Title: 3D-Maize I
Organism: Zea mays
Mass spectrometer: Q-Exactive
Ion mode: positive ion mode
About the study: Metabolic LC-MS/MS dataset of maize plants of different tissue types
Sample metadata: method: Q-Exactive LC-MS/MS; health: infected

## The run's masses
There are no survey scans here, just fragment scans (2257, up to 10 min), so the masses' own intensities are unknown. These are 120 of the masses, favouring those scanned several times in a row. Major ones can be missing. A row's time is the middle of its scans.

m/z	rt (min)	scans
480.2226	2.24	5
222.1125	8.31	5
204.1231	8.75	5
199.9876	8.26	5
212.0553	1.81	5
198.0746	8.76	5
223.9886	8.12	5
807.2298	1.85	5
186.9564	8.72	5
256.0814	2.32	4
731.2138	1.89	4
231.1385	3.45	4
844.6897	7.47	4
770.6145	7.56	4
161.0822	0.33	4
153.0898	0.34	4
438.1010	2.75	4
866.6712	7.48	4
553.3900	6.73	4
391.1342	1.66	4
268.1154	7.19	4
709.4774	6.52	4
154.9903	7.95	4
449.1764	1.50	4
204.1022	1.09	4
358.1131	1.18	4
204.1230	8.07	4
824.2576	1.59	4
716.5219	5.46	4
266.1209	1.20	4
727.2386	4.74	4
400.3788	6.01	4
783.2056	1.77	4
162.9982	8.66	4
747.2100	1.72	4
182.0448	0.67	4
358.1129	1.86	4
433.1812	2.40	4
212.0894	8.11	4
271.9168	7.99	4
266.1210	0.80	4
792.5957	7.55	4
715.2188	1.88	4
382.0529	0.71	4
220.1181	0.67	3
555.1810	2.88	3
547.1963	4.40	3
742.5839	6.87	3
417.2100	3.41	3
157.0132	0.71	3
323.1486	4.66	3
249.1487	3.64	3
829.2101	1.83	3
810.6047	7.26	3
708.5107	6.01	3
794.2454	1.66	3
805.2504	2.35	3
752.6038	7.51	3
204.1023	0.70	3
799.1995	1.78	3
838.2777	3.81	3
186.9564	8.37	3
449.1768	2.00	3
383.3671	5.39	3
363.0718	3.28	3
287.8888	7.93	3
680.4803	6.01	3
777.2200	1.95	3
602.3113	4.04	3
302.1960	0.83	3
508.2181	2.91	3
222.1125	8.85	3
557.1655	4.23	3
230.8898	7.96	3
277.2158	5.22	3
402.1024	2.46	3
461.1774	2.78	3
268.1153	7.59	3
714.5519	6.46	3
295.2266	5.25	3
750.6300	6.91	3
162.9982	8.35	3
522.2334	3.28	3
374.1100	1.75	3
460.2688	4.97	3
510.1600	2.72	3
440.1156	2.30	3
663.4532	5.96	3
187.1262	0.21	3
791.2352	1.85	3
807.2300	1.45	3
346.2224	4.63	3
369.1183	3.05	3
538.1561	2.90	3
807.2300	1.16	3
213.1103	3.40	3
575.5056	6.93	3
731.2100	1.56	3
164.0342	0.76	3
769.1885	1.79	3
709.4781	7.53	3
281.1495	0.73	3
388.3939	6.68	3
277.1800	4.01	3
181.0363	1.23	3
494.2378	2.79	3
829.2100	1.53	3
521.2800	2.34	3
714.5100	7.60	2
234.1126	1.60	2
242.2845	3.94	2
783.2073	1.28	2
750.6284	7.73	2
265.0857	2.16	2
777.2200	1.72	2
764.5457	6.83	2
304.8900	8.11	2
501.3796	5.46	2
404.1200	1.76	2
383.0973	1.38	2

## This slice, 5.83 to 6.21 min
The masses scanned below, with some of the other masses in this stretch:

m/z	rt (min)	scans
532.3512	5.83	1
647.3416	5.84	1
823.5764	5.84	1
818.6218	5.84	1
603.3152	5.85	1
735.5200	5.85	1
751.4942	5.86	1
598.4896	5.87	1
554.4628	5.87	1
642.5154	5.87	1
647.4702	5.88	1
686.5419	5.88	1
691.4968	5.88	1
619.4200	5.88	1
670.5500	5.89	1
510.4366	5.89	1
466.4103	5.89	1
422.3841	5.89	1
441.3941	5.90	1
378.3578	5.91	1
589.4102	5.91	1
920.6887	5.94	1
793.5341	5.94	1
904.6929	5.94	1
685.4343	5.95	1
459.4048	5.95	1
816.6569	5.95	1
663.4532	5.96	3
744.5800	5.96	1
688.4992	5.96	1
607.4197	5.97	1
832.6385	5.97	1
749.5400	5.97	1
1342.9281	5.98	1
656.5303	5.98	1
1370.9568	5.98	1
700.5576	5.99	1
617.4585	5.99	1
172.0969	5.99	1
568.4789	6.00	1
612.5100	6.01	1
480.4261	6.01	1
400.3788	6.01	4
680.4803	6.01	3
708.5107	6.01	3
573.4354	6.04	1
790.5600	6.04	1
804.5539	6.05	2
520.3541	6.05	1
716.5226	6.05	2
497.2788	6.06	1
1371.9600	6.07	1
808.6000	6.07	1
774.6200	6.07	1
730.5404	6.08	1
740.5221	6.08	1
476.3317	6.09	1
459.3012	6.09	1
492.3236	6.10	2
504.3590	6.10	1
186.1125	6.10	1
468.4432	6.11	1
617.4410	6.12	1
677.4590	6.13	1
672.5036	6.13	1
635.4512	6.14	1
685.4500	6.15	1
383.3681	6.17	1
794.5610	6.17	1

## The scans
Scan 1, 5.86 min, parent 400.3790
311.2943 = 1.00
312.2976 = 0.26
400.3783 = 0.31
Tentatively 2-hydroxyethyl-dimethyl-(2-octadecanoyloxyethyl)azanium, CCCCCCCCCCCCCCCCCC(=O)OCC[N+](C)(C)CCO or a related isomer (C24H50NO3, [M]+). Estimated probability 0.59.
Assigned peaks:
  311.2943 = C20H39O2+ (C4H11NO lost)
  400.3783 = C24H50NO3+ precursor

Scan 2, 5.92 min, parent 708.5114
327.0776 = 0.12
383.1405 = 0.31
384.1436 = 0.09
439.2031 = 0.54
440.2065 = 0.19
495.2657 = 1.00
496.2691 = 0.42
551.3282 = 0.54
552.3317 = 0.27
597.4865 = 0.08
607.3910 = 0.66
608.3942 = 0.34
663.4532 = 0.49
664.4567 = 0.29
Losses from the precursor: C2H7N to 663.4532.

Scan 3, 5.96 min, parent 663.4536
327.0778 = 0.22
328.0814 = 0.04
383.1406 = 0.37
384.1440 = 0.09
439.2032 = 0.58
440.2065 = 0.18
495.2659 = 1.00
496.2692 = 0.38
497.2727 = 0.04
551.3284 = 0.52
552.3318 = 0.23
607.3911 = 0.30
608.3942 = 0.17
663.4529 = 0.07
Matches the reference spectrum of Tris(2,4-di-tert-butylphenyl)phosphate. Formula C42H63O4P, ion [M+H]+, structure CC(C)(C)c1ccc(OP(=O)(Oc2ccc(C(C)(C)C)cc2C(C)(C)C)Oc2ccc(C(C)(C)C)cc2C(C)(C)C)c(C(C)(C)C)c1. (Organic phosphoric acids and derivatives).
Assigned peaks:
  327.0778 = C18H16O4P+
  383.1406 = C22H24O4P+
  439.2032 = C26H32O4P+
  495.2659 = C30H40O4P+
  551.3284 = C34H48O4P+
  607.3911 = C38H56O4P+ (C4H8 lost)
  663.4529 = C42H64O4P+ precursor

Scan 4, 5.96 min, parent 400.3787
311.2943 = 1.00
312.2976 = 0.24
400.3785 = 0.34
Tentatively 2-hydroxyethyl-dimethyl-(2-octadecanoyloxyethyl)azanium, CCCCCCCCCCCCCCCCCC(=O)OCC[N+](C)(C)CCO or a related isomer (C24H50NO3, [M]+). Estimated probability 0.59.
Assigned peaks:
  311.2943 = C20H39O2+ (C4H11NO lost)
  400.3785 = C24H50NO3+ precursor

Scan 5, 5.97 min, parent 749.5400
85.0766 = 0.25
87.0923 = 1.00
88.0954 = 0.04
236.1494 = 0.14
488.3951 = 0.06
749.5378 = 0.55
Ion formula probably C38H78NaO12+. This ion alone may not settle the call. Some main peaks are unassigned, so the spectrum may be mixed.

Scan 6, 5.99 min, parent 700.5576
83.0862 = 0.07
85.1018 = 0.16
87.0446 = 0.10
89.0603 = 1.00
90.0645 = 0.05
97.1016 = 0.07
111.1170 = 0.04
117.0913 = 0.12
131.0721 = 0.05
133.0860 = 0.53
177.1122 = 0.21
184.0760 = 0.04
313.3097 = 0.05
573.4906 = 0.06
Ion C36H78NO11+, likely [M+NH4]+ of C36H74O11; structure open. Estimated probability 0.96. Class: Organooxygen compounds.
Chance of each structure for C36H74O11 [M+NH4]+:
  0.50 CCCCCCCCCCCCCCCCOCCOCCOCCOCCOCCOCCOCCOCCOCCOCCO
  0.50 none of these
Assigned peaks:
  83.0862 = C6H11+
  85.1018 = C6H13+
  87.0446 = C4H7O2+
  89.0603 = C4H9O2+
  97.1016 = C7H13+
  111.1170 = C8H15+
  117.0913 = C6H13O2+
  133.0860 = C6H13O3+
  177.1122 = C8H17O4+
  184.0760 = C12H10NO+
  313.3097 = C20H41O2+

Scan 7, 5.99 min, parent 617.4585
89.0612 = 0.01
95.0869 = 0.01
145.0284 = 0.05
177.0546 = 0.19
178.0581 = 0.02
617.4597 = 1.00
Ion C32H66NaO9+, likely [M+Na]+ of C32H66O9; structure open. Estimated probability 0.82. Class: Organooxygen compounds. This ion alone may not settle the call.
Assigned peaks:
  145.0284 = C9H5O2+
  177.0546 = C10H9O3+
  617.4597 = C32H66NaO9+ precursor

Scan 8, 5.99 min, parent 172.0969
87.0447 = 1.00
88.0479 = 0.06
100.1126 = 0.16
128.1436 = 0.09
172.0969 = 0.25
Ion formula C8H14NO3+; adduct and structure open. Estimated probability 0.99.
Assigned peaks:
  87.0447 = C4H7O2+ (C4H7NO lost)
  100.1126 = C6H14N+ (C2O3 lost)
  172.0969 = C8H14NO3+ precursor

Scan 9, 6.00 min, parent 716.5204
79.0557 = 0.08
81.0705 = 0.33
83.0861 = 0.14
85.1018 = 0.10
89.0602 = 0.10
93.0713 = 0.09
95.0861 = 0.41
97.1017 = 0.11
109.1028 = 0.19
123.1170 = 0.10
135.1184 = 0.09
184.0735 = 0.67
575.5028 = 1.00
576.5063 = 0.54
Ion formula C39H75NO8P+; adduct and structure open. Estimated probability 1.00. Class: Glycerophospholipids.
Assigned peaks:
  81.0705 = C6H9+
  83.0861 = C6H11+
  85.1018 = C6H13+
  95.0861 = C7H11+
  97.1017 = C7H13+
  123.1170 = C9H15+
  184.0735 = C5H15NO4P+
  575.5028 = C37H67O4+

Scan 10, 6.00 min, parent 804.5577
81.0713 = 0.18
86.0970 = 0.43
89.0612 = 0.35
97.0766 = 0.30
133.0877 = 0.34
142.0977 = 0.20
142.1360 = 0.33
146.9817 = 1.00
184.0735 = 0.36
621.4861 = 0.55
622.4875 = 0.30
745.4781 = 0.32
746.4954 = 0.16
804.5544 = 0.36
Ion formula probably C46H79NO8P+. A better scan would help confirm this.

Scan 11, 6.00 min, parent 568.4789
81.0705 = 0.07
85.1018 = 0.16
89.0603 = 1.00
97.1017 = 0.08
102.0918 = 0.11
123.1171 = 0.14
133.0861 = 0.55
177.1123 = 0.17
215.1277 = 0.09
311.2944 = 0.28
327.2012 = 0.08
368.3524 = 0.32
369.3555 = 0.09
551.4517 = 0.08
Tentatively CCCCCCCCCCCCCCCCOCCOCCOCCOCCOCCOCCOCCO or a related isomer (C30H62O8, [M+NH4]+). Estimated probability 0.65. Class: Organooxygen compounds.
Assigned peaks:
  81.0705 = C6H9+
  85.1018 = C6H13+
  97.1017 = C7H13+
  123.1171 = C9H15+
  215.1277 = C11H19O4+
  311.2944 = C20H39O2+
  327.2012 = C14H31O8+
  551.4517 = C30H63O8+ (NH3 lost)

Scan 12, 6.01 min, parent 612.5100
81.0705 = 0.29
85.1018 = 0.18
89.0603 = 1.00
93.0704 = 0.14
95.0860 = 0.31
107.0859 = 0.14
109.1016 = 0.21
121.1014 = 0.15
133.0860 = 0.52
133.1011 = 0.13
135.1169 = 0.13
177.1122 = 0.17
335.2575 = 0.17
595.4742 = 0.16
Low-mass fragments fit 135.1169 C10H15+, 133.1011 C10H13+, 133.0860 C6H13O3+, 121.1014 C9H13+, 109.1016 C8H13+, 107.0859 C8H11+, 95.0860 C7H11+, 93.0704 C7H9+, 89.0603 C4H9O2+, 85.1018 C6H13+, 81.0705 C6H9+.

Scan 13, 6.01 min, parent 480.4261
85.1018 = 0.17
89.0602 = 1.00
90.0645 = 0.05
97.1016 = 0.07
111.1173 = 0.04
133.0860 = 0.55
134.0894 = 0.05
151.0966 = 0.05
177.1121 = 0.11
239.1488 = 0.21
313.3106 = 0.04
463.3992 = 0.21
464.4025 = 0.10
Ion C26H58NO6+, likely [M+NH4]+ of C26H54O6; structure open. Estimated probability 0.96. Class: Organooxygen compounds.
Chance of each structure for C26H54O6 [M+NH4]+:
  0.48 2-[2-[2-[2-(2-hexadecoxyethoxy)ethoxy]ethoxy]ethoxy]ethanol, CCCCCCCCCCCCCCCCOCCOCCOCCOCCOCCO
  0.52 none of these
Assigned peaks:
  85.1018 = C6H13+
  97.1016 = C7H13+
  111.1173 = C8H15+
  151.0966 = C6H15O4+
  239.1488 = C10H23O6+
  463.3992 = C26H55O6+ (NH3 lost)

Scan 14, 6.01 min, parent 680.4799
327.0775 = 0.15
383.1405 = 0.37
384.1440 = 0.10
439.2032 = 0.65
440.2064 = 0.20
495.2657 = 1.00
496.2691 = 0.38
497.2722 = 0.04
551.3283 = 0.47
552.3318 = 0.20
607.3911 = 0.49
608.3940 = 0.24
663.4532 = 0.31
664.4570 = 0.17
Elutes with scan 3, and together they fit one molecule, C42H63O4P, as [M+H]+ there and [M+NH4]+ here. Likely Tris(2,4-di-tert-butylphenyl)phosphate, CC(C)(C)c1ccc(OP(=O)(Oc2ccc(C(C)(C)C)cc2C(C)(C)C)Oc2ccc(C(C)(C)C)cc2C(C)(C)C)c(C(C)(C)C)c1 (C42H63O4P, [M+NH4]+). Estimated probability 0.86. Class: Organic phosphoric acids and derivatives.
Chance of each structure for C42H63O4P [M+NH4]+:
  0.86 Tris(2,4-di-tert-butylphenyl)phosphate, CC(C)(C)c1ccc(OP(=O)(Oc2ccc(C(C)(C)C)cc2C(C)(C)C)Oc2ccc(C(C)(C)C)cc2C(C)(C)C)c(C(C)(C)C)c1
  0.14 none of these
Assigned peaks:
  327.0775 = C18H16O4P+
  383.1405 = C22H24O4P+
  439.2032 = C26H32O4P+
  495.2657 = C30H40O4P+
  551.3283 = C34H48O4P+
  607.3911 = C38H56O4P+ (C4H11N lost)
  663.4532 = C42H64O4P+ (NH3 lost)

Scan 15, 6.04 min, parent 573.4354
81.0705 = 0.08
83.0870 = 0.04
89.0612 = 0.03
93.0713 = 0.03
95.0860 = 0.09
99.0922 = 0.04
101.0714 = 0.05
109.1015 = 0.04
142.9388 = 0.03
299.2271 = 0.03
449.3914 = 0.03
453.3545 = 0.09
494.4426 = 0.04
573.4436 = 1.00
Appears at about the same time as scan 11, and together they fit one molecule, C30H62O8, as [M+NH4]+ there and [M+Na]+ here. Going by this scan only: Low-mass fragments fit 109.1015 C8H13+, 101.0714 C4H9N2O+, 99.0922 C5H11N2+, 95.0860 C7H11+, 81.0705 C6H9+.

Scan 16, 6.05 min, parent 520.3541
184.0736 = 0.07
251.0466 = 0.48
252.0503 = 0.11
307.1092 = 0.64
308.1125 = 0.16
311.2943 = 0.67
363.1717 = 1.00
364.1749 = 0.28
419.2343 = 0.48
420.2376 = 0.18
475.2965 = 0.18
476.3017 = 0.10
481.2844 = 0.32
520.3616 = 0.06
Losses from the precursor: C2H7N to 475.2965. Candidate ion formulas, none certain: C30H51NO4P+ 0.09.

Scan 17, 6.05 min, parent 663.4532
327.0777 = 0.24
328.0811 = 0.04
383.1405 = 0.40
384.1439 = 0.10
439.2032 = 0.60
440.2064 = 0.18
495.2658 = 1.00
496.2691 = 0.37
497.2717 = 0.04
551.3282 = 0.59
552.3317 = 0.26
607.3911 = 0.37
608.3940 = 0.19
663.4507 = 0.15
Tris(2,4-di-tert-butylphenyl)phosphate, C42H63O4P, [M+H]+, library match (level 2). SMILES CC(C)(C)c1ccc(OP(=O)(Oc2ccc(C(C)(C)C)cc2C(C)(C)C)Oc2ccc(C(C)(C)C)cc2C(C)(C)C)c(C(C)(C)C)c1. Compound class: Organic acids and derivatives / Organic phosphoric acids and derivatives.
Assigned peaks:
  327.0777 = C18H16O4P+
  383.1405 = C22H24O4P+
  439.2032 = C26H32O4P+
  495.2658 = C30H40O4P+
  551.3282 = C34H48O4P+
  607.3911 = C38H56O4P+ (C4H8 lost)
  663.4507 = C42H64O4P+ precursor

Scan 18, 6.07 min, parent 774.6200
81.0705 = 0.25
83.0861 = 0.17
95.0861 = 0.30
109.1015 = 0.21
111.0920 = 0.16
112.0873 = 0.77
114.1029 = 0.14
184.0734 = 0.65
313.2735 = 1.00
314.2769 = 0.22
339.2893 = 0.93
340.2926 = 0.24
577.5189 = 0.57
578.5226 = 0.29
Low-mass fragments fit 114.1029 C5H12N3+, 112.0873 C5H10N3+, 111.0920 C6H11N2+, 109.1015 C8H13+, 95.0861 C7H11+, 83.0861 C6H11+, 81.0705 C6H9+.

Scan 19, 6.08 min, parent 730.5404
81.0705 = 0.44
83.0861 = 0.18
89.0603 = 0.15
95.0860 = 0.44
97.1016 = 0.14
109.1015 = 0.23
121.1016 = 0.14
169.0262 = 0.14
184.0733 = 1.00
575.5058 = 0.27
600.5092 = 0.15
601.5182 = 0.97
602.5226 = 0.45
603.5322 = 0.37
[M+H]+ of PC 32:2, C40H76NO8P (rule-based lipid annotation).
Assigned peaks:
  81.0705 = C6H9+
  83.0861 = C6H11+
  95.0860 = C7H11+
  97.1016 = C7H13+
  109.1015 = C8H13+
  121.1016 = C9H13+
  169.0262 = C4H10O5P+
  184.0733 = C5H15NO4P+
  575.5058 = C37H67O4+
  601.5182 = C39H69O4+

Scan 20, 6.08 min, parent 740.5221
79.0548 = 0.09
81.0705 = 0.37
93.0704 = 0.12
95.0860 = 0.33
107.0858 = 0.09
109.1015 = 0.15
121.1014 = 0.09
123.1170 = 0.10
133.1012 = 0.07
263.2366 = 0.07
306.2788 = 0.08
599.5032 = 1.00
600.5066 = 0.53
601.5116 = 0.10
[M+H]+ of PE 36:4, C41H74NO8P (rule-based lipid annotation).
Assigned peaks:
  79.0548 = C6H7+
  81.0705 = C6H9+
  93.0704 = C7H9+
  95.0860 = C7H11+
  107.0858 = C8H11+
  109.1015 = C8H13+
  121.1014 = C9H13+
  123.1170 = C9H15+
  133.1012 = C10H13+
  263.2366 = C18H31O+
  306.2788 = C20H36NO+
  599.5032 = C39H67O4+

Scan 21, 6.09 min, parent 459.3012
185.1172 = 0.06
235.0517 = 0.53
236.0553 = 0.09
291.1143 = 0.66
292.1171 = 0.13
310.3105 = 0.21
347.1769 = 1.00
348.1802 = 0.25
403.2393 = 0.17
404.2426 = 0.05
Ion C28H44O3P+, likely [M+H]+ of C28H43O3P; structure open. Estimated probability 0.90. Class: Benzene and substituted derivatives.
Chance of each structure for C28H43O3P [M+H]+:
  0.49 bis(2,4-ditert-butylphenyl) hydrogen phosphite, CC(C)(C)c1ccc(OP(O)Oc2ccc(C(C)(C)C)cc2C(C)(C)C)c(C(C)(C)C)c1
  0.03 bis(3,5-ditert-butylphenyl) hydrogen phosphite, CC(C)(C)c1cc(OP(O)Oc2cc(C(C)(C)C)cc(C(C)(C)C)c2)cc(C(C)(C)C)c1
  0.03 bis(3,4-ditert-butylphenyl) hydrogen phosphite, CC(C)(C)c1ccc(OP(O)Oc2ccc(C(C)(C)C)c(C(C)(C)C)c2)cc1C(C)(C)C
  0.45 none of these
Assigned peaks:
  235.0517 = C12H12O3P+
  291.1143 = C16H20O3P+
  347.1769 = C20H28O3P+
  403.2393 = C24H36O3P+ (C4H8 lost)

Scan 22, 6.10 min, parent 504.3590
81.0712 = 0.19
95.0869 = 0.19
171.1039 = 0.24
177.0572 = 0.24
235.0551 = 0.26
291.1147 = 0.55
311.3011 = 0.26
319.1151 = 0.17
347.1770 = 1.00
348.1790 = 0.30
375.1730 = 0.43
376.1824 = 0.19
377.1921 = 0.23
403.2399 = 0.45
Ion formula probably C32H46N3O2+.

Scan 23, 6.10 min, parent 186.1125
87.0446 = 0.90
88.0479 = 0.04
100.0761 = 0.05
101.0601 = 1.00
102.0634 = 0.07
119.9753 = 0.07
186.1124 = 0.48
Ion formula C9H16NO3+; adduct and structure open. Estimated probability 0.99.
Assigned peaks:
  87.0446 = C4H7O2+ (C5H9NO lost)
  100.0761 = C5H10NO+ (C4H6O2 lost)
  101.0601 = C5H9O2+ (C4H7NO lost)
  186.1124 = C9H16NO3+ precursor

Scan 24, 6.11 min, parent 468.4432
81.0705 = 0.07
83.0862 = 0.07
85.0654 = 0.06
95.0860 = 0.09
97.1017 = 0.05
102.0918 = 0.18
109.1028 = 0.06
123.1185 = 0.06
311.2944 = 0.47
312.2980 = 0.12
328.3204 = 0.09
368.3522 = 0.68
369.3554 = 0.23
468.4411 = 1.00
Tentatively CCCCCCCCCCCCCCCCCC(=O)OCCN1C(C)(C)CC(O)CC1(C)C or a related isomer (C29H57NO3, [M+H]+). Estimated probability 0.59. Class: Fatty Acyls.
Assigned peaks:
  81.0705 = C6H9+
  83.0862 = C6H11+
  85.0654 = C5H9O+
  95.0860 = C7H11+
  97.1017 = C7H13+
  102.0918 = C5H12NO+
  311.2944 = C20H39O2+
  328.3204 = C20H42NO2+
  368.3522 = C23H46NO2+
  468.4411 = C29H58NO3+ precursor

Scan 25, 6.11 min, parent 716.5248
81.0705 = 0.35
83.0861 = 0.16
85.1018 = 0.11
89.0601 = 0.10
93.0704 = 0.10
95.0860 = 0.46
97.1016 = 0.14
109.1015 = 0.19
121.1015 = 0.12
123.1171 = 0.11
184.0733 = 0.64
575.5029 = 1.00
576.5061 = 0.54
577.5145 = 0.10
Ion formula C39H75NO8P+; adduct and structure open. Estimated probability 0.90. Class: Glycerophospholipids.
Assigned peaks:
  81.0705 = C6H9+
  83.0861 = C6H11+
  85.1018 = C6H13+
  93.0704 = C7H9+
  95.0860 = C7H11+
  97.1016 = C7H13+
  109.1015 = C8H13+
  121.1015 = C9H13+
  123.1171 = C9H15+
  184.0733 = C5H15NO4P+
  575.5029 = C37H67O4+

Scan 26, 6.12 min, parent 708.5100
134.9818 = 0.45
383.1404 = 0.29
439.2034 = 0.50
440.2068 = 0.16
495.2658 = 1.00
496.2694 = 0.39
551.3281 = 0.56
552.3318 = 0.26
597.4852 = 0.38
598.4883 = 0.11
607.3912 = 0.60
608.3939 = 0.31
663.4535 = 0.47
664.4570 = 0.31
Losses from the precursor: C2H7N to 663.4535.

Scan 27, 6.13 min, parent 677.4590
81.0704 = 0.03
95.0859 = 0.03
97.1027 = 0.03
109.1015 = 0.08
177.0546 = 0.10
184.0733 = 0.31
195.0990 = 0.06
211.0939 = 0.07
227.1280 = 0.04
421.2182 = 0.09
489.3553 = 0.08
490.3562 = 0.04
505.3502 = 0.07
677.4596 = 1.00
Low-mass fragments fit 109.1015 C8H13+, 95.0859 C7H11+, 81.0704 C6H9+.

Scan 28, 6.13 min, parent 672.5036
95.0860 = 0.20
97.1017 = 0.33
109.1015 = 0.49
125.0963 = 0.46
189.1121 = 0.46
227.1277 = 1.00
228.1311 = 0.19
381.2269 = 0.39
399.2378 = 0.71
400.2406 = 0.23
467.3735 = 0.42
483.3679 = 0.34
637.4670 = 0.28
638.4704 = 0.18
Ion formula probably C37H70NO9+.
Assigned peaks:
  95.0860 = C7H11+
  97.1017 = C7H13+
  109.1015 = C8H13+
  125.0963 = C8H13O+
  189.1121 = C9H17O4+
  227.1277 = C12H19O4+
  399.2378 = C21H35O7+
  467.3735 = C28H51O5+
  483.3679 = C28H51O6+
  637.4670 = C37H65O8+ (H2O + NH3 lost)

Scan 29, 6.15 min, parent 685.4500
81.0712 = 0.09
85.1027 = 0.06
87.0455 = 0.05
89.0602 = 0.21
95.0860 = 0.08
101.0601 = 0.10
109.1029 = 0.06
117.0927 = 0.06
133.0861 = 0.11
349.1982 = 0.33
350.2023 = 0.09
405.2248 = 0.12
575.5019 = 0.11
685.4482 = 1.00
Low-mass fragments fit 133.0861 C6H13O3+, 101.0601 C5H9O2+, 95.0860 C7H11+, 89.0602 C4H9O2+.

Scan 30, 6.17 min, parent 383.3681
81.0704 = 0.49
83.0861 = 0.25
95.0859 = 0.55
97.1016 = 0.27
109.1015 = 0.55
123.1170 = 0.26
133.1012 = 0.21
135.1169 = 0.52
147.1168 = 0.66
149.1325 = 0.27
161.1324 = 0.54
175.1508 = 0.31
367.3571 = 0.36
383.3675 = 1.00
Ion formula C28H47+; adduct and structure open. Estimated probability 1.00. Class: Steroids and steroid derivatives.
Chance of each structure:
  0.26 Campesterol, CC(C)C(C)CCC(C)C1CCC2C3CC=C4CC(O)CCC4(C)C3CCC12C as [M+H-H2O]+
  0.04 6alpha-hydroxycampestanol, CC(C)C(C)CCC(C)C1CCC2C3CC(O)C4CC(O)CCC4(C)C3CCC12C as [M+H-2H2O]+
  0.70 none of these
Assigned peaks:
  81.0704 = C6H9+
  83.0861 = C6H11+
  95.0859 = C7H11+
  97.1016 = C7H13+
  109.1015 = C8H13+
  123.1170 = C9H15+
  133.1012 = C10H13+
  135.1169 = C10H15+
  147.1168 = C11H15+
  149.1325 = C11H17+
  161.1324 = C12H17+
  383.3675 = C28H47+ precursor

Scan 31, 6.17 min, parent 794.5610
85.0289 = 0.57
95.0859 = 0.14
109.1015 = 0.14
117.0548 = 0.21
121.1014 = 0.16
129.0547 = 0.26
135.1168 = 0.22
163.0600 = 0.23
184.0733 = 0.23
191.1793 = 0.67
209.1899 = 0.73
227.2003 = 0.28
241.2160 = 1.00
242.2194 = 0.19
Ion C41H80NO13+, likely [M+NH4]+ of C41H76O13; structure open. Estimated probability 0.99.
Assigned peaks:
  85.0289 = C4H5O2+
  95.0859 = C7H11+
  109.1015 = C8H13+
  117.0548 = C5H9O3+
  121.1014 = C9H13+
  129.0547 = C6H9O3+
  135.1168 = C10H15+
  163.0600 = C6H11O5+
  191.1793 = C14H23+
  209.1899 = C14H25O+
  227.2003 = C14H27O2+
  241.2160 = C15H29O2+

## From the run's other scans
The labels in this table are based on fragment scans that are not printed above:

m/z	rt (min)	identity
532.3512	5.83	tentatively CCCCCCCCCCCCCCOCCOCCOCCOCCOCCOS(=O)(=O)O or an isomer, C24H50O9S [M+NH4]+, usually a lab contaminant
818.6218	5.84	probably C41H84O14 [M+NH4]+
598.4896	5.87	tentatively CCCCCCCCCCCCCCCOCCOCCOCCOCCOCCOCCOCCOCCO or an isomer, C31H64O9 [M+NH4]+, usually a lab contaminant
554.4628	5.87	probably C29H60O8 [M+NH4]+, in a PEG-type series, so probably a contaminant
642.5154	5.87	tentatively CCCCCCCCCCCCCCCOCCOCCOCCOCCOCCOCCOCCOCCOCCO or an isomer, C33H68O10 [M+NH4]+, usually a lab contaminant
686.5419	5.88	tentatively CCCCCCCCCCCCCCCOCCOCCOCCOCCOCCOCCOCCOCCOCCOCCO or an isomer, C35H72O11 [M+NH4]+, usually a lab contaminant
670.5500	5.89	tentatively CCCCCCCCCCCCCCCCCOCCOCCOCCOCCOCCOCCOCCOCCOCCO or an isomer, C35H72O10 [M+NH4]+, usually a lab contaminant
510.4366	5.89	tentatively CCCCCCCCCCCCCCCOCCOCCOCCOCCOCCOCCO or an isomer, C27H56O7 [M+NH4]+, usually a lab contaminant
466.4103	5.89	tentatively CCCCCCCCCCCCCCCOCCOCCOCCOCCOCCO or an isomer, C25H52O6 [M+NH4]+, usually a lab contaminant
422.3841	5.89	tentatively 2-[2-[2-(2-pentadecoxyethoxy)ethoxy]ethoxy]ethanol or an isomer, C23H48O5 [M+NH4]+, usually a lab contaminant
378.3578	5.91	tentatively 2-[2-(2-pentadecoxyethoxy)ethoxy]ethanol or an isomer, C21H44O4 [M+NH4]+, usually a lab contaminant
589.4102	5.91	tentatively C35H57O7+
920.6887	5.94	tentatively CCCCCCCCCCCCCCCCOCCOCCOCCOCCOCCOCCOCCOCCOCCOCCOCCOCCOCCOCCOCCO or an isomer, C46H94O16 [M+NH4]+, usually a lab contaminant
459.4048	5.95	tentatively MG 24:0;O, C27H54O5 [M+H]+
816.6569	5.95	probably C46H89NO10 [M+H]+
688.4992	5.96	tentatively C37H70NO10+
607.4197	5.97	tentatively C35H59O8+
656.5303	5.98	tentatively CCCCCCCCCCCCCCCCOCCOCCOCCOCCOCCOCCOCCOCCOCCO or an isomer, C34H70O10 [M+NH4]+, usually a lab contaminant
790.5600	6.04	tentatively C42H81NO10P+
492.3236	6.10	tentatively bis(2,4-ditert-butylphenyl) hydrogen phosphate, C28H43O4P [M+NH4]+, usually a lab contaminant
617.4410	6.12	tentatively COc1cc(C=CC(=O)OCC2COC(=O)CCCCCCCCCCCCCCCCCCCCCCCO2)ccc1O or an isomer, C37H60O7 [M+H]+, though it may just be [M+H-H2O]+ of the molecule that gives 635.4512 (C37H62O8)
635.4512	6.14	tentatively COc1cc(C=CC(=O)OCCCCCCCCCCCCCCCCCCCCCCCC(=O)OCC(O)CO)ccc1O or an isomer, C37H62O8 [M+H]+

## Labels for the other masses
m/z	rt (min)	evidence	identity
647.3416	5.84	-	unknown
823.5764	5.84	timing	probably [M+Na]+ of the molecule that gives 818.6218 (C41H84O14)
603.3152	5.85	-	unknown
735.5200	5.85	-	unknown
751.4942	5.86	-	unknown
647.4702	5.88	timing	probably [M+Na]+ of the molecule that gives 642.5154 (tentatively CCCCCCCCCCCCCCCOCCOCCOCCOCCOCCOCCOCCOCCOCCO or an isomer), usually a lab contaminant
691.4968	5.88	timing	probably [M+Na]+ of the molecule that gives 686.5419 (C35H72O11), usually a lab contaminant
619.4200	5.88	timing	probably [M+K]+ of the molecule that gives 598.4896 (tentatively CCCCCCCCCCCCCCCOCCOCCOCCOCCOCCOCCOCCOCCO or an isomer), usually a lab contaminant
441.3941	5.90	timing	probably [M+H-H2O]+ of the molecule that gives 459.4048 (tentatively MG 24:0;O)
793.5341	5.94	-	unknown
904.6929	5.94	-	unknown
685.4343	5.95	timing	probably [M+Na]+ of the molecule that gives 663.4532 (putatively Tris(2,4-di-tert-butylphenyl)phosphate), usually a lab contaminant
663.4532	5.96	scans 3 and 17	putatively Tris(2,4-di-tert-butylphenyl)phosphate, C42H63O4P [M+H]+, usually a lab contaminant
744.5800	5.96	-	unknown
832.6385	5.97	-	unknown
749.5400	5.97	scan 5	tentatively C38H78NaO12+ (the spectrum may be mixed)
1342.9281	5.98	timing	probably [2M+NH4]+ of the molecule that gives 663.4532 (putatively Tris(2,4-di-tert-butylphenyl)phosphate), usually a lab contaminant
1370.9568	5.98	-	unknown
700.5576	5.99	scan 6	probably C36H74O11 [M+NH4]+
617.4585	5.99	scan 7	probably C32H66O9 [M+Na]+
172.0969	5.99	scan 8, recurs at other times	C8H14NO3+ (perhaps background, or a peak's tail)
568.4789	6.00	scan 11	tentatively CCCCCCCCCCCCCCCCOCCOCCOCCOCCOCCOCCOCCO or an isomer, C30H62O8 [M+NH4]+, usually a lab contaminant
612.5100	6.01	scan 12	unknown
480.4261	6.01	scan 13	probably C26H54O6 [M+NH4]+
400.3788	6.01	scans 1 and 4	tentatively 2-hydroxyethyl-dimethyl-(2-octadecanoyloxyethyl)azanium or an isomer, C24H50NO3 [M]+, usually a lab contaminant
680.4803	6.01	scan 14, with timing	probably [M+NH4]+ of the molecule that gives 663.4532 (putatively Tris(2,4-di-tert-butylphenyl)phosphate), usually a lab contaminant
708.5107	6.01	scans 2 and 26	unknown
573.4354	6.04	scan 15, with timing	probably [M+Na]+ of the molecule that gives 568.4789 (tentatively CCCCCCCCCCCCCCCCOCCOCCOCCOCCOCCOCCOCCO or an isomer), usually a lab contaminant
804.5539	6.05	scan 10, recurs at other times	tentatively C46H79NO8P+ (perhaps background, or a peak's tail)
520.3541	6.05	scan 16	unknown
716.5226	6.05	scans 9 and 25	C39H75NO8P+
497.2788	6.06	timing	probably [M+Na]+ of the molecule that gives 492.3236 (C28H43O4P), usually a lab contaminant
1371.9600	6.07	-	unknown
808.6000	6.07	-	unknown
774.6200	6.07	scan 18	unknown
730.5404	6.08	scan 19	PC 32:2, C40H76NO8P [M+H]+
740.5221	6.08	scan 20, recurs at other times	PE 36:4, C41H74NO8P [M+H]+ (perhaps background, or a peak's tail)
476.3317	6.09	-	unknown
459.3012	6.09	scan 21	probably C28H43O3P [M+H]+
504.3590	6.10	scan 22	tentatively C32H46N3O2+
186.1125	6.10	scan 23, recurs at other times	C9H16NO3+ (perhaps background, or a peak's tail)
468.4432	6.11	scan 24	tentatively CCCCCCCCCCCCCCCCCC(=O)OCCN1C(C)(C)CC(O)CC1(C)C or an isomer, C29H57NO3 [M+H]+, usually a lab contaminant
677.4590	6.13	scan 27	unknown
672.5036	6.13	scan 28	tentatively C37H70NO9+
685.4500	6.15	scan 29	unknown
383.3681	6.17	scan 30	C28H47+
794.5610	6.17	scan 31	probably C41H76O13 [M+NH4]+

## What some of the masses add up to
- At 5.84 min, 2 masses probably come from one molecule, C41H84O14: 818.6218 [M+NH4]+ and 823.5764 [M+Na]+.
- At 5.87 min, 2 masses probably come from one molecule, tentatively CCCCCCCCCCCCCCCOCCOCCOCCOCCOCCOCCOCCOCCO or an isomer (C31H64O9), usually a lab contaminant: 598.4896 [M+NH4]+ and 619.4200 [M+K]+.
- At 5.87 min, 2 masses probably come from one molecule, tentatively CCCCCCCCCCCCCCCOCCOCCOCCOCCOCCOCCOCCOCCOCCO or an isomer (C33H68O10), usually a lab contaminant: 642.5154 [M+NH4]+ and 647.4702 [M+Na]+.
- At 5.88 min, 2 masses probably come from one molecule, tentatively CCCCCCCCCCCCCCCOCCOCCOCCOCCOCCOCCOCCOCCOCCOCCO or an isomer (C35H72O11), usually a lab contaminant: 686.5419 [M+NH4]+ and 691.4968 [M+Na]+.
- At 5.95 min, 2 masses probably come from one molecule, tentatively MG 24:0;O (C27H54O5): 459.4048 [M+H]+ and 441.3941 [M+H-H2O]+.
- At 5.96 min, 4 masses probably come from one molecule, putatively Tris(2,4-di-tert-butylphenyl)phosphate (C42H63O4P), usually a lab contaminant: 663.4532 [M+H]+, 685.4343 [M+Na]+, 680.4803 [M+NH4]+ and 1342.9281 [2M+NH4]+.
- At 6.00 min, 2 masses probably come from one molecule, tentatively CCCCCCCCCCCCCCCCOCCOCCOCCOCCOCCOCCOCCO or an isomer (C30H62O8), usually a lab contaminant: 568.4789 [M+NH4]+ and 573.4354 [M+Na]+.
- At 6.10 min, 2 masses probably come from one molecule, tentatively bis(2,4-ditert-butylphenyl) hydrogen phosphate (C28H43O4P), usually a lab contaminant: 492.3236 [M+NH4]+ and 497.2788 [M+Na]+.